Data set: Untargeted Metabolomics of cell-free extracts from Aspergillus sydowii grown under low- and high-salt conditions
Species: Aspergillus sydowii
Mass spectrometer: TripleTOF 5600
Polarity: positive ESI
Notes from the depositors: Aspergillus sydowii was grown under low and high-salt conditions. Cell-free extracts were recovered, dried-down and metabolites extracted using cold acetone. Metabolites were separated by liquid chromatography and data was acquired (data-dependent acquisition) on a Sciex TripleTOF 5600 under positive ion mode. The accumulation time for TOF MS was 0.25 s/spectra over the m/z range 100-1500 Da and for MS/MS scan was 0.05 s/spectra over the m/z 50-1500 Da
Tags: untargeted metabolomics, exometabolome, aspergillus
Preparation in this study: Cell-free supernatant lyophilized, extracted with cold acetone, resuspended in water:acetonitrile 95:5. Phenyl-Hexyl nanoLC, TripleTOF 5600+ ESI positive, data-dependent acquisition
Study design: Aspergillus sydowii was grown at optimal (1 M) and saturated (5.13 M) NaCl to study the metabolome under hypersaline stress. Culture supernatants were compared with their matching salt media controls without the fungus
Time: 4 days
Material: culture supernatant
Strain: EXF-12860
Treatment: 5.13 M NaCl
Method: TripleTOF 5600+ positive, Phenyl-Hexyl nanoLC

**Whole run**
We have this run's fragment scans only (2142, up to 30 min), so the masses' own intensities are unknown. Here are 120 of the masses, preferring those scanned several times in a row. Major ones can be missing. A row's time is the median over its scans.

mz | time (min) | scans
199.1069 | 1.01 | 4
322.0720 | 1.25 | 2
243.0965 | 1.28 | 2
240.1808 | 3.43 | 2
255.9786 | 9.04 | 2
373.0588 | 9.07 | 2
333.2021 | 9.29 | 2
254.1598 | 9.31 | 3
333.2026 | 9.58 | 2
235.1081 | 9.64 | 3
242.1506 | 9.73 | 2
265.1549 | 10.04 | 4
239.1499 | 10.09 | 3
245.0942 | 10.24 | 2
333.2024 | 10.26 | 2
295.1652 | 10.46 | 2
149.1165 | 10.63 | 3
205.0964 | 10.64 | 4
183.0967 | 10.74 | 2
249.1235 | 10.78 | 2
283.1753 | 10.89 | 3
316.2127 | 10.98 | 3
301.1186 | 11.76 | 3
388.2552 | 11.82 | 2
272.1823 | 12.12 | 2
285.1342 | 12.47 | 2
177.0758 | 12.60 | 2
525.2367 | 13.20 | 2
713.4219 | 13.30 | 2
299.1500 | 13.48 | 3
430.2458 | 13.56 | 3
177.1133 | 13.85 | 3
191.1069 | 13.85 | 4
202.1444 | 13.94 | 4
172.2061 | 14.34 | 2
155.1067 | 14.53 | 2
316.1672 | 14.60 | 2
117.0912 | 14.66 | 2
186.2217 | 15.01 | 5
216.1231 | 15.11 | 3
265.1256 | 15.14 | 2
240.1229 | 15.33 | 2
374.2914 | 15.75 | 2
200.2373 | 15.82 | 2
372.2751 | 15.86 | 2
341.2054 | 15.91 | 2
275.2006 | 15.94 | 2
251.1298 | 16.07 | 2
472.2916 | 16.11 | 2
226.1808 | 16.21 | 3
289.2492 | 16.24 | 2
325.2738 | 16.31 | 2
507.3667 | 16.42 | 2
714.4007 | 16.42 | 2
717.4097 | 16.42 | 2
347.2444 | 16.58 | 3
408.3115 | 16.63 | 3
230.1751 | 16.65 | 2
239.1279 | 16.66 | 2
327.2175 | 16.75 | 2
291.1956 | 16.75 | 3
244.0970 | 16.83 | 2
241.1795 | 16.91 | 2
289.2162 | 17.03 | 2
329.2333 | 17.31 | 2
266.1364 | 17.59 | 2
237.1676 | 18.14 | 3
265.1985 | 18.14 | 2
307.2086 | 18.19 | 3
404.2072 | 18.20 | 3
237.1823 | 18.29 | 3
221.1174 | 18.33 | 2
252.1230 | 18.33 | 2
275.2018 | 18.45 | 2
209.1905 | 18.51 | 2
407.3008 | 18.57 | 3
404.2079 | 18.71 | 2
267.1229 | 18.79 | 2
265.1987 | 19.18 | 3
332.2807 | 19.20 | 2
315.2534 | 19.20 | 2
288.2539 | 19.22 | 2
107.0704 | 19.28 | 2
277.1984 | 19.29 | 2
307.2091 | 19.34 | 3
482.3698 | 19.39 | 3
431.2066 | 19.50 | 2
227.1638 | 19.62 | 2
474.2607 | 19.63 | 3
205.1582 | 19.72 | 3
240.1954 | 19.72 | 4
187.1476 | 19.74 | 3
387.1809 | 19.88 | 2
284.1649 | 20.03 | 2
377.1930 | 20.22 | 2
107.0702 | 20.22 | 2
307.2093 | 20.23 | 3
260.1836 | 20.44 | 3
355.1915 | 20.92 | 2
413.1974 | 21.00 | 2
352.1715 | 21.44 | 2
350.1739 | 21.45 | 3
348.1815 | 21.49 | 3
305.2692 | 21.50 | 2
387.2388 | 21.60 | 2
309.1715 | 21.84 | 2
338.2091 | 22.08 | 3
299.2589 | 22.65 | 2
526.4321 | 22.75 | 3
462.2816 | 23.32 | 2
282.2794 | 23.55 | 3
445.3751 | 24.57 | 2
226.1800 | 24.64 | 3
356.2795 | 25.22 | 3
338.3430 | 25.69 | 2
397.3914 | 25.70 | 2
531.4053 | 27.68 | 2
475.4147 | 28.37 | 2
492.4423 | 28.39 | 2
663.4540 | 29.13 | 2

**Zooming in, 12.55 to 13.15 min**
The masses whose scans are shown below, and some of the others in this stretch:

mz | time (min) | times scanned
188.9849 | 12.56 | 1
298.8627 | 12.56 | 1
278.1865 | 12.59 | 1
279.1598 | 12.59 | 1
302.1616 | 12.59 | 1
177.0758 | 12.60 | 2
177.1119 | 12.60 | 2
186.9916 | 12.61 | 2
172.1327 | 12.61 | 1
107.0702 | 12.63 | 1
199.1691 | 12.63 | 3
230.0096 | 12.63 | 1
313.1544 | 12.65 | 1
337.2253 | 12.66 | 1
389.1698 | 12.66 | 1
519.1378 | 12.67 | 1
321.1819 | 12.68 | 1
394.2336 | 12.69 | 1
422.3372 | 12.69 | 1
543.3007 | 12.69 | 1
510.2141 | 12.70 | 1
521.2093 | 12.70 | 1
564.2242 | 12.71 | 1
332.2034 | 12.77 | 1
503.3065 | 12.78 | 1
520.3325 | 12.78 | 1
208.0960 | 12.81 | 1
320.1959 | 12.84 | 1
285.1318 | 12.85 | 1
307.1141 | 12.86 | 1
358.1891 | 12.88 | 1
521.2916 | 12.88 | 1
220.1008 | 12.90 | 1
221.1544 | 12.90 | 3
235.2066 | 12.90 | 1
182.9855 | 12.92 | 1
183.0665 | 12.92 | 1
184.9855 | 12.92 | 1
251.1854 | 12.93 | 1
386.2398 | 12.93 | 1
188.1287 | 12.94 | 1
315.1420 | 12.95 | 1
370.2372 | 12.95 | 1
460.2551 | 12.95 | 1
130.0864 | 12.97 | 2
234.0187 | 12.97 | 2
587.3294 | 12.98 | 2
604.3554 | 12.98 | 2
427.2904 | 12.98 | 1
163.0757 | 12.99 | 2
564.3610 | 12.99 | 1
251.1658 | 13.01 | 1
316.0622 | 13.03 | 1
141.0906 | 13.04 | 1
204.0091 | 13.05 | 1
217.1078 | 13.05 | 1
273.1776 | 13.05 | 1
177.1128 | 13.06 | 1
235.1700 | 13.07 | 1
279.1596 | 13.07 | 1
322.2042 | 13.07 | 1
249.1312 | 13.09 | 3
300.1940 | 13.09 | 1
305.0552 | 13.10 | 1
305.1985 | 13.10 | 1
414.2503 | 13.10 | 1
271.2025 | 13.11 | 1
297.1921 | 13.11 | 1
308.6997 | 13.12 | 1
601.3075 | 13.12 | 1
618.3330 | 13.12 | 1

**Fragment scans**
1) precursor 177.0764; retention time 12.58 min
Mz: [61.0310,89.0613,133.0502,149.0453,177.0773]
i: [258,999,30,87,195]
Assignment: Tentative composition C7H13O5+. The call may need more than this one scan. Some main peaks are unassigned, so the spectrum may be mixed.

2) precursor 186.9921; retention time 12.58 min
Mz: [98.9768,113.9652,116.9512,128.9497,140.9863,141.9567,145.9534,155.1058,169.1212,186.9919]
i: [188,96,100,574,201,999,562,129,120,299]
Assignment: Likely inorganic or metal-containing ion.

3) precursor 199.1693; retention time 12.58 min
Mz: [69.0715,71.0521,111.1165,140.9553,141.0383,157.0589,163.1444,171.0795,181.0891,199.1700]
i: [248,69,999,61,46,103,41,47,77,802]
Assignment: The ion is C12H23O2+. This scan alone may not settle the call.
Peak assignments:
  111.1165 C8H15+ (loss of C4H8O2)
  199.1700 C12H23O2+ precursor

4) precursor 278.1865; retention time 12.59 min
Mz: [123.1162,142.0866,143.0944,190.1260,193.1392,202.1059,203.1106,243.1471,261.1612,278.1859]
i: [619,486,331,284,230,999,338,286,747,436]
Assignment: Losses from the precursor: NH3 to 261.1612.

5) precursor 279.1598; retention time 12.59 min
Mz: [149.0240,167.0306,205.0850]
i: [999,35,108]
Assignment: C16H23O4+; most likely C16H22O4 as [M+H]+. No structure assigned.
Peak assignments:
  149.0240 C8H5O3+ (loss of C8H18O)
  205.0850 C12H13O3+ (loss of C4H10O)

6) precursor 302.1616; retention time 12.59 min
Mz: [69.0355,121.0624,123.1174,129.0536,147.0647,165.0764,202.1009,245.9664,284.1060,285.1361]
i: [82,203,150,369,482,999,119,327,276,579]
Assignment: Candidate ion formulas, none certain: C14H24NO6+, score 0.81. If C14H24NO6+: assigned ions: 285.1361 C14H21O6+, 165.0764 C6H13O5+, 147.0647 C6H11O4+, 123.1174 C9H15+. Losses from the precursor: NH3 to 285.1361.

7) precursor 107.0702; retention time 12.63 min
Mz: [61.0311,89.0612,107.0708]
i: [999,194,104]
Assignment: C4H11O3+; most likely C4H10O3 as [M+H]+. No structure assigned. Some main peaks are unassigned, so the spectrum may be mixed.

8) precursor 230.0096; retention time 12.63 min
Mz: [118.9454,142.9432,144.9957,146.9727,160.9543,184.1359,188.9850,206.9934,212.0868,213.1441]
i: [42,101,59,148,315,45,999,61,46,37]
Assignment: Likely inorganic or metal-containing ion.

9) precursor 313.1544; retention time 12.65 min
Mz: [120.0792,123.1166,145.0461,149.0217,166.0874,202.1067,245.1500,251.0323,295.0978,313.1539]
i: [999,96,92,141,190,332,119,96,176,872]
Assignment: Tentatively Phe-Phe, NC(Cc1ccccc1)C(=O)NC(Cc1ccccc1)C(=O)O or a related isomer (C18H20N2O3, [M+H]+).
Peak assignments:
  123.1166 C9H15+ (loss of C9H6N2O3)
  166.0874 C9H12NO2+ (loss of C9H9NO)
  313.1539 C18H21N2O3+ precursor

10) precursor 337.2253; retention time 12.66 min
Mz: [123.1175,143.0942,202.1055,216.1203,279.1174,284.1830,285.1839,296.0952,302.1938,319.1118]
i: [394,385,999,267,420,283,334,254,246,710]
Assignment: Small ions: 123.1175 C9H15+.

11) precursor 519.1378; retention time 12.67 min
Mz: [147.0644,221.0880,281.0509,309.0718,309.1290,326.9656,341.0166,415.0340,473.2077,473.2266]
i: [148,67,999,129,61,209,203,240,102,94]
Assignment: Likely siloxane background ion.

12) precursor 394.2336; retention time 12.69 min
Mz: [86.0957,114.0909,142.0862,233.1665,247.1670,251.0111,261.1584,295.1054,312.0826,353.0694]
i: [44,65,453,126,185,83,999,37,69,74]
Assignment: C20H32N3O5+; most likely C20H31N3O5 as [M+H]+. No structure assigned. Likely class: Carboxylic acids and derivatives.
Peak assignments:
  86.0957 C5H12N+
  114.0909 C6H12NO+
  142.0862 C7H12NO2+
  233.1665 C14H21N2O+ (loss of C6H11NO4)
  247.1670 C11H23N2O4+ (loss of C9H9NO)

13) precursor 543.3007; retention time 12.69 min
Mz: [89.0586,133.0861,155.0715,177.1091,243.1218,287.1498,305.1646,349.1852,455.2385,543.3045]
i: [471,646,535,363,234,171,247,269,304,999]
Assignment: Small ions: 155.0715 C8H11O3+.

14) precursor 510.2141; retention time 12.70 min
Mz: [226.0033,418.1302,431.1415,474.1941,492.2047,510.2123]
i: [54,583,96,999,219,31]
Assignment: Tentative composition C28H32NO8+.
Peak assignments:
  474.1941 C28H28NO6+ (loss of 2 H2O)
  492.2047 C28H30NO7+ (loss of H2O)
  510.2123 C28H32NO8+ precursor

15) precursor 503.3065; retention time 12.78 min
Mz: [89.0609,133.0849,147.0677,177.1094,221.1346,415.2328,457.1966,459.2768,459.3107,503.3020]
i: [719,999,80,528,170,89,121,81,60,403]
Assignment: The ion is C22H47O12+. This scan alone may not settle the call.

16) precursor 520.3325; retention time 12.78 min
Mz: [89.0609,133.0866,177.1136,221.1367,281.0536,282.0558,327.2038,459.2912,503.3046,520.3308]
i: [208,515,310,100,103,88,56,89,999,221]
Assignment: [M+NH4]+ of C22H46O12, probably undecaethylene glycol, OCCOCCOCCOCCOCCOCCOCCOCCOCCOCCOCCO.
Structure candidates for C22H46O12 [M+NH4]+, most likely first:
  undecaethylene glycol, OCCOCCOCCOCCOCCOCCOCCOCCOCCOCCOCCO 0.82
  none of these 0.18
Peak assignments:
  89.0609 C4H9O2+ (piece *CCOCCO)
  133.0866 C6H13O3+ (piece *CCOCCOCCO)
  177.1136 C8H17O4+ (piece *CCOCCOCCOCCO)
  327.2038 C14H31O8+ (piece *OCCOCCOCCOCCOCCOCCOCCO)
  503.3046 C22H47O12+ (loss of NH3)
  520.3308 C22H50NO12+ precursor

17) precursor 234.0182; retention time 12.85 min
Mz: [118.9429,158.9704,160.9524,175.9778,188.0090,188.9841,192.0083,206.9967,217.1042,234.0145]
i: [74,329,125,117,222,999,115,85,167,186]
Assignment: Likely inorganic or metal-containing ion.

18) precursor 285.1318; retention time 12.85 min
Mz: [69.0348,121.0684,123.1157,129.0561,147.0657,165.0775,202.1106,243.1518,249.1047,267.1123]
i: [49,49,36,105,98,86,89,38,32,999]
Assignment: Tentative composition C14H21O6+. This scan alone may not settle the call. Some main peaks are unassigned, so the spectrum may be mixed.

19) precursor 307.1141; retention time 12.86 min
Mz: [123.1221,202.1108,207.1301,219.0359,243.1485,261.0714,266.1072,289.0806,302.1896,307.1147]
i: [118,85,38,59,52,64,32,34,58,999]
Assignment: Tentative composition C14H20NaO6+. This ion alone may not settle the call.

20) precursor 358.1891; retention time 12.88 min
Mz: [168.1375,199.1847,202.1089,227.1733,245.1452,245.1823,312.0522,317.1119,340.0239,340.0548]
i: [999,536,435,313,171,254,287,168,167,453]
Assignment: No confident match or formula.

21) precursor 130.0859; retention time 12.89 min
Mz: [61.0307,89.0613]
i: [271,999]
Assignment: Tentative composition C6H12NO2+. The call may need more than this one scan. Some main peaks are unassigned, so the spectrum may be mixed.

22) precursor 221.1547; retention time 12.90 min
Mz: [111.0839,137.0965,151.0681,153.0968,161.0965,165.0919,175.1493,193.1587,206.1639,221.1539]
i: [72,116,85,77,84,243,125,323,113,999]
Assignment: C14H21O2+; most likely C14H20O2 as [M+H]+. No structure assigned. This scan alone may not settle the call.
Structure candidates for C14H20O2 [M+H]+, most likely first:
  2,6-Di-tert-butyl-1,4-benzoquinone, CC(C)(C)C1=CC(=O)C=C(C(C)(C)C)C1=O 0.24
  3,5-Di-tert-butyl-o-benzoquinone, CC(C)(C)C1=CC(=O)C(=O)C(C(C)(C)C)=C1 0.08
  CC(C)(C)C1=CC(=O)C(C(C)(C)C)=CC1=O 0.05
  none of these 0.63
Peak assignments:
  137.0965 C9H13O+ (loss of C5H8O)
  161.0965 C11H13O+ (loss of C3H8O)
  165.0919 C10H13O2+ (loss of C4H8)
  175.1493 C13H19+ (loss of CH2O2)
  193.1587 C13H21O+ (loss of CO)
  221.1539 C14H21O2+ precursor

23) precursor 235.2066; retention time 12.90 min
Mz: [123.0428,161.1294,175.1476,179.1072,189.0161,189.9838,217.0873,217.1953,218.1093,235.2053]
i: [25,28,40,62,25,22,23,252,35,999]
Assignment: C16H27O+; most likely C16H26O as [M+H]+. No structure assigned.
Structure candidates for C16H26O [M+H]+, most likely first:
  CCCC1OC2CCCCC2C2=CCCCC21 0.09
  2-butyl-3-prop-2-enyl-1-oxaspiro[4.5]dec-3-ene, C=CCC1=CC2(CCCCC2)OC1CCCC 0.08
  CC(C)C1OC2CCCCC2C2=CCCCC21 0.07
  none of these 0.76
Peak assignments:
  175.1476 C13H19+ (loss of C3H8O)
  217.1953 C16H25+ (loss of H2O)
  235.2053 C16H27O+ precursor

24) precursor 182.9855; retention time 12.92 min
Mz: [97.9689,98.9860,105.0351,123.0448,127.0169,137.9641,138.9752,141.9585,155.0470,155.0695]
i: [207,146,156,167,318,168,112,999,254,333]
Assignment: Losses from the precursor: CH3NO to 137.9641.

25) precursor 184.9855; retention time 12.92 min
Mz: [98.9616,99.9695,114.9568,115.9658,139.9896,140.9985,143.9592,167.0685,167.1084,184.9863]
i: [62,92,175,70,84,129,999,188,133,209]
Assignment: Likely inorganic or metal-containing ion.

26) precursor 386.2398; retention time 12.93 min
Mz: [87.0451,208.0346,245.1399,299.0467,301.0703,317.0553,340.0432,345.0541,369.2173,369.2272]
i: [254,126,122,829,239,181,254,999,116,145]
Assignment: Tentative composition C16H36NO9+. The call may need more than this one scan. Some main peaks are unassigned, so the spectrum may be mixed.

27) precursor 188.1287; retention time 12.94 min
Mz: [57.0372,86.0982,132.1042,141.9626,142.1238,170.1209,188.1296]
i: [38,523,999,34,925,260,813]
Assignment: The ion is C9H18NO3+. This scan alone may not settle the call.

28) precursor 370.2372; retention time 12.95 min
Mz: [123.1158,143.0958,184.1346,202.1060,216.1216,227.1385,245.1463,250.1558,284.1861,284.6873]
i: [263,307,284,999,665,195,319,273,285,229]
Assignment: No confident match or formula.

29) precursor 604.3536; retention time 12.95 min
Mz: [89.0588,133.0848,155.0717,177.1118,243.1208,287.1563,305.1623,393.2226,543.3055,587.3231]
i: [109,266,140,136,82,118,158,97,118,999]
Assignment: Tentative composition C26H54NO14+. This ion alone may not settle the call.

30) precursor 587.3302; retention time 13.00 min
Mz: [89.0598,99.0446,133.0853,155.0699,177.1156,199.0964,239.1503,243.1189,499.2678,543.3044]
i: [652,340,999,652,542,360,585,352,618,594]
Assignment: Tentative composition C26H51O14+.
Peak assignments:
  89.0598 C4H9O2+
  99.0446 C5H7O2+
  133.0853 C6H13O3+
  155.0699 C8H11O3+
  199.0964 C10H15O4+
  239.1503 C10H23O6+
  243.1189 C19H15+
  543.3044 C24H47O13+ (loss of C2H4O)

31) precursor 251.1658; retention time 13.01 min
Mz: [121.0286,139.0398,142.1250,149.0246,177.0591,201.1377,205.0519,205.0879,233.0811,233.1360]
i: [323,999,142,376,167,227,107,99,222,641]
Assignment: Tentatively Octylparaben, CCCCCCCCOC(=O)c1ccc(O)cc1 or a related isomer (C15H22O3, [M+H]+).

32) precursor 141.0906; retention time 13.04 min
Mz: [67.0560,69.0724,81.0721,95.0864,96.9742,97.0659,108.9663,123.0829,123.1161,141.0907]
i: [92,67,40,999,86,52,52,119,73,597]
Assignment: Candidate ion formulas, none certain: C8H13O2+, score 0.92. If C8H13O2+: assigned product ions: 97.0659 C6H9O+, 95.0864 C7H11+.

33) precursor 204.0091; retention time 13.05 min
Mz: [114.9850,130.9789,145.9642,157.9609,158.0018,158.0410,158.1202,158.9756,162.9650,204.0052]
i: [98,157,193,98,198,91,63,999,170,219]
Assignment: Likely inorganic or metal-containing ion.

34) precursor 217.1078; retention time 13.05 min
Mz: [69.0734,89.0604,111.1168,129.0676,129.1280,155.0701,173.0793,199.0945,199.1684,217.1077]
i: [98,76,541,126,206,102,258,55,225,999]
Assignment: Tentative composition C10H17O5+. The call may need more than this one scan.
Structure candidates, most likely first:
  Lactone G (AA-DEG), O=C1CCCCC(=O)OCCOCCO1 as [M+H]+ 0.23
  bis(2-hydroxyethyl) hexanedioate, O=C(CCCCC(=O)OCCO)OCCO as [M+H-H2O]+ 0.07
  6-[2-(2-hydroxyethoxy)ethoxy]-6-oxohexanoic acid, O=C(O)CCCCC(=O)OCCOCCO as [M+H-H2O]+ 0.03
  none of these 0.67
Peak assignments:
  89.0604 C4H9O2+ (loss of C6H8O3)
  111.1168 C8H15+ (loss of C2H2O5)
  129.1280 C8H17O+ (loss of C2O4)
  155.0701 C8H11O3+ (loss of C2H6O2)
  217.1077 C10H17O5+ precursor

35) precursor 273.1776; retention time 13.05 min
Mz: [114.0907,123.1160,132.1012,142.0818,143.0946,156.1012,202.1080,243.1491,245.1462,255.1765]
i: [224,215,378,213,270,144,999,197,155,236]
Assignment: Losses from the precursor: C2H4 to 245.1462.

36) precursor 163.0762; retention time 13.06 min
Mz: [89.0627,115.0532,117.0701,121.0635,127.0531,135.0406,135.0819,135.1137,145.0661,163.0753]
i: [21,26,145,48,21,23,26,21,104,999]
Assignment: Tentative composition C10H11O2+. This scan alone may not settle the call.
Peak assignments:
  117.0701 C9H9+ (loss of CH2O2)
  135.0819 C9H11O+ (loss of CO)
  145.0661 C10H9O+ (loss of H2O)
  163.0753 C10H11O2+ precursor

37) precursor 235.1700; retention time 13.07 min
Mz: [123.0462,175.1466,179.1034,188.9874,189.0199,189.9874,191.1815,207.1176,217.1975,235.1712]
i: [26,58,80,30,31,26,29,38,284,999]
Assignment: C15H23O2+; most likely C15H22O2 as [M+H]+. No structure assigned.

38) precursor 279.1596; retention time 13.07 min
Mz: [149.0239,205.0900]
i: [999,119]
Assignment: Tentatively Dibutyl phthalate, CCCCOC(=O)c1ccccc1C(=O)OCCCC or a related isomer (C16H22O4, [M+H]+). Likely class: Benzene and substituted derivatives.
Peak assignments:
  149.0239 C8H5O3+ (loss of C8H18O)

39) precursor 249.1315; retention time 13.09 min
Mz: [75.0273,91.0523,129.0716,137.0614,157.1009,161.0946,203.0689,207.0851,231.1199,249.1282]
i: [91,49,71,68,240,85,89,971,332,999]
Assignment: Candidate ion formulas, none certain: C15H21OS+, score 0.88. If C15H21OS+: assigned ions: 231.1199 C15H19S+, 207.0851 C12H15OS+, 157.1009 C12H13+, 75.0273 C3H7S+. Losses from the precursor: H2O to 231.1199, C3H6 to 207.0851.

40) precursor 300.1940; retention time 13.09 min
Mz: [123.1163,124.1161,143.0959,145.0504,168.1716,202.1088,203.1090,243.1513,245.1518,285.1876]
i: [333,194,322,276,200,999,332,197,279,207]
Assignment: Not annotated.

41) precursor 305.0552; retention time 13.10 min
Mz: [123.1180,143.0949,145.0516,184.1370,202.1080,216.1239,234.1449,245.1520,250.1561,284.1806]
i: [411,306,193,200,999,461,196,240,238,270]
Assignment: No annotation.

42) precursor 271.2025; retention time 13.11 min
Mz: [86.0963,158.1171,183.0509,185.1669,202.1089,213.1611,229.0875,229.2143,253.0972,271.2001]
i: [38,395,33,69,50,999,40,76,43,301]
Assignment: Candidate ion formulas, none certain: C14H27N2O3+, score 0.39.

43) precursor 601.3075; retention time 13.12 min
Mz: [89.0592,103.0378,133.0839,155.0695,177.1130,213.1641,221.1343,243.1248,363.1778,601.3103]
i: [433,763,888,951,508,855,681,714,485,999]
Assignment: Small ions: 89.0592 C4H9O2+. Possible markers: 89.0592 (polyethylene glycol unit).

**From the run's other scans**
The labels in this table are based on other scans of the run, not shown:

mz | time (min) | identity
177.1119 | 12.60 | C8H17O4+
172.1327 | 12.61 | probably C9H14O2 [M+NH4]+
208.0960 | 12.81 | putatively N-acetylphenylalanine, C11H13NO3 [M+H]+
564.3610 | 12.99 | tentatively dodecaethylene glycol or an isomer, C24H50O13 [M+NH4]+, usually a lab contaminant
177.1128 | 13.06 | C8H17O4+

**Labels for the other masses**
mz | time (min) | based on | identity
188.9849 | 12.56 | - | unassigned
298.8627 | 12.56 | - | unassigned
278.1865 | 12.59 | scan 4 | unassigned
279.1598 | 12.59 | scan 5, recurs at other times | probably C16H22O4 [M+H]+ (perhaps background, or a peak's tail)
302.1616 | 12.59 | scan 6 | unassigned
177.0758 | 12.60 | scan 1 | tentatively C7H13O5+ (the spectrum may be mixed)
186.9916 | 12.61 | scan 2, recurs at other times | probably an inorganic or metal-containing ion (perhaps background, or a peak's tail)
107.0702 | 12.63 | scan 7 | probably C4H10O3 [M+H]+ (the spectrum may be mixed)
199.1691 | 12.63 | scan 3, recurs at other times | probably C12H23O2+ (perhaps background, or a peak's tail)
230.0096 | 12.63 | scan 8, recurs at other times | probably an inorganic or metal-containing ion (perhaps background, or a peak's tail)
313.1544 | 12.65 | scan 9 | tentatively Phe-Phe or an isomer, C18H20N2O3 [M+H]+
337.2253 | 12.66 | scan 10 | unassigned
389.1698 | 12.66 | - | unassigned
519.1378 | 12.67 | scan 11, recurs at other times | probably a siloxane background ion (perhaps background, or a peak's tail)
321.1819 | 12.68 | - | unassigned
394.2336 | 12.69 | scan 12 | probably C20H31N3O5 [M+H]+
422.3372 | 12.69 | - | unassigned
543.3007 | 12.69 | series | probably an ethoxylated polymer, in a series 44.026 Da apart in neutral mass
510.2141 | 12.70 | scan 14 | tentatively C28H32NO8+
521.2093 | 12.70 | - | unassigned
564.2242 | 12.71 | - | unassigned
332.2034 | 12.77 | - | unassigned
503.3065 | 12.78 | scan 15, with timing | probably [M+H]+ of the molecule that gives 520.3325 (likely undecaethylene glycol), usually a lab contaminant
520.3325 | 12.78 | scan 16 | likely undecaethylene glycol, C22H46O12 [M+NH4]+, usually a lab contaminant
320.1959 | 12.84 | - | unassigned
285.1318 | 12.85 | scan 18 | tentatively C14H21O6+ (the spectrum may be mixed)
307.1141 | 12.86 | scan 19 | tentatively C14H20NaO6+
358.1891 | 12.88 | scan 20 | unassigned
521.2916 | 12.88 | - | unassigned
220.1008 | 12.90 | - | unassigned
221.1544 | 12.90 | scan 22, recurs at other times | probably C14H20O2 [M+H]+ (perhaps background, or a peak's tail)
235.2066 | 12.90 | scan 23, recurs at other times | probably C16H26O [M+H]+ (perhaps background, or a peak's tail)
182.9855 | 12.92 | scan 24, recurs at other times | unassigned (perhaps background, or a peak's tail)
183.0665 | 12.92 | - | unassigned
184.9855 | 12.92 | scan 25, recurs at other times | probably an inorganic or metal-containing ion (perhaps background, or a peak's tail)
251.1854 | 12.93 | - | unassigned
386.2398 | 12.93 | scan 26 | tentatively C16H36NO9+ (the spectrum may be mixed)
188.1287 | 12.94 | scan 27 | probably C9H18NO3+
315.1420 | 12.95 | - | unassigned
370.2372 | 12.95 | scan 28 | unassigned
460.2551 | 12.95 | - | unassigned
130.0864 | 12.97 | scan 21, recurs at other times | tentatively C6H12NO2+ (the spectrum may be mixed) (perhaps background, or a peak's tail)
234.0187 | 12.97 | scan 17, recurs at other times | probably an inorganic or metal-containing ion (perhaps background, or a peak's tail)
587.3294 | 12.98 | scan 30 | tentatively C26H51O14+, in a PEG-type series, so probably a contaminant
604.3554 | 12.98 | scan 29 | tentatively C26H54NO14+
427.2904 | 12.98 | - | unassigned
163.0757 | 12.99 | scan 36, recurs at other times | tentatively C10H11O2+ (perhaps background, or a peak's tail)
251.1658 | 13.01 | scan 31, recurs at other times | tentatively Octylparaben or an isomer, C15H22O3 [M+H]+, usually a lab contaminant (perhaps background, or a peak's tail)
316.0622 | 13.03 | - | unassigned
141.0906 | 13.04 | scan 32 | unassigned
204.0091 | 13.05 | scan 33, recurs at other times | probably an inorganic or metal-containing ion (perhaps background, or a peak's tail)
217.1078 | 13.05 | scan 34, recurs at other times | tentatively C10H17O5+ (perhaps background, or a peak's tail)
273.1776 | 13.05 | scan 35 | unassigned
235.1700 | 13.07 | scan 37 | probably C15H22O2 [M+H]+
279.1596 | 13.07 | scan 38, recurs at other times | tentatively Dibutyl phthalate or an isomer, C16H22O4 [M+H]+, usually a lab contaminant (perhaps background, or a peak's tail)
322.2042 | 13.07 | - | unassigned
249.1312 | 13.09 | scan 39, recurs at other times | unassigned (perhaps background, or a peak's tail)
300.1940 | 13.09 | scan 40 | unassigned
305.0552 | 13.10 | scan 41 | unassigned
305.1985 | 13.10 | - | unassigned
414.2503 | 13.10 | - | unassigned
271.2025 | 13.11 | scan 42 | unassigned
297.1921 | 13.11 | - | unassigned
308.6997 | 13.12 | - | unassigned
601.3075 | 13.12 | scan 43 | unassigned
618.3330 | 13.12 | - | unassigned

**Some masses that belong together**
- At 12.78 min, 2 masses probably come from one molecule, likely undecaethylene glycol (C22H46O12), usually a lab contaminant: 520.3325 [M+NH4]+ and 503.3065 [M+H]+.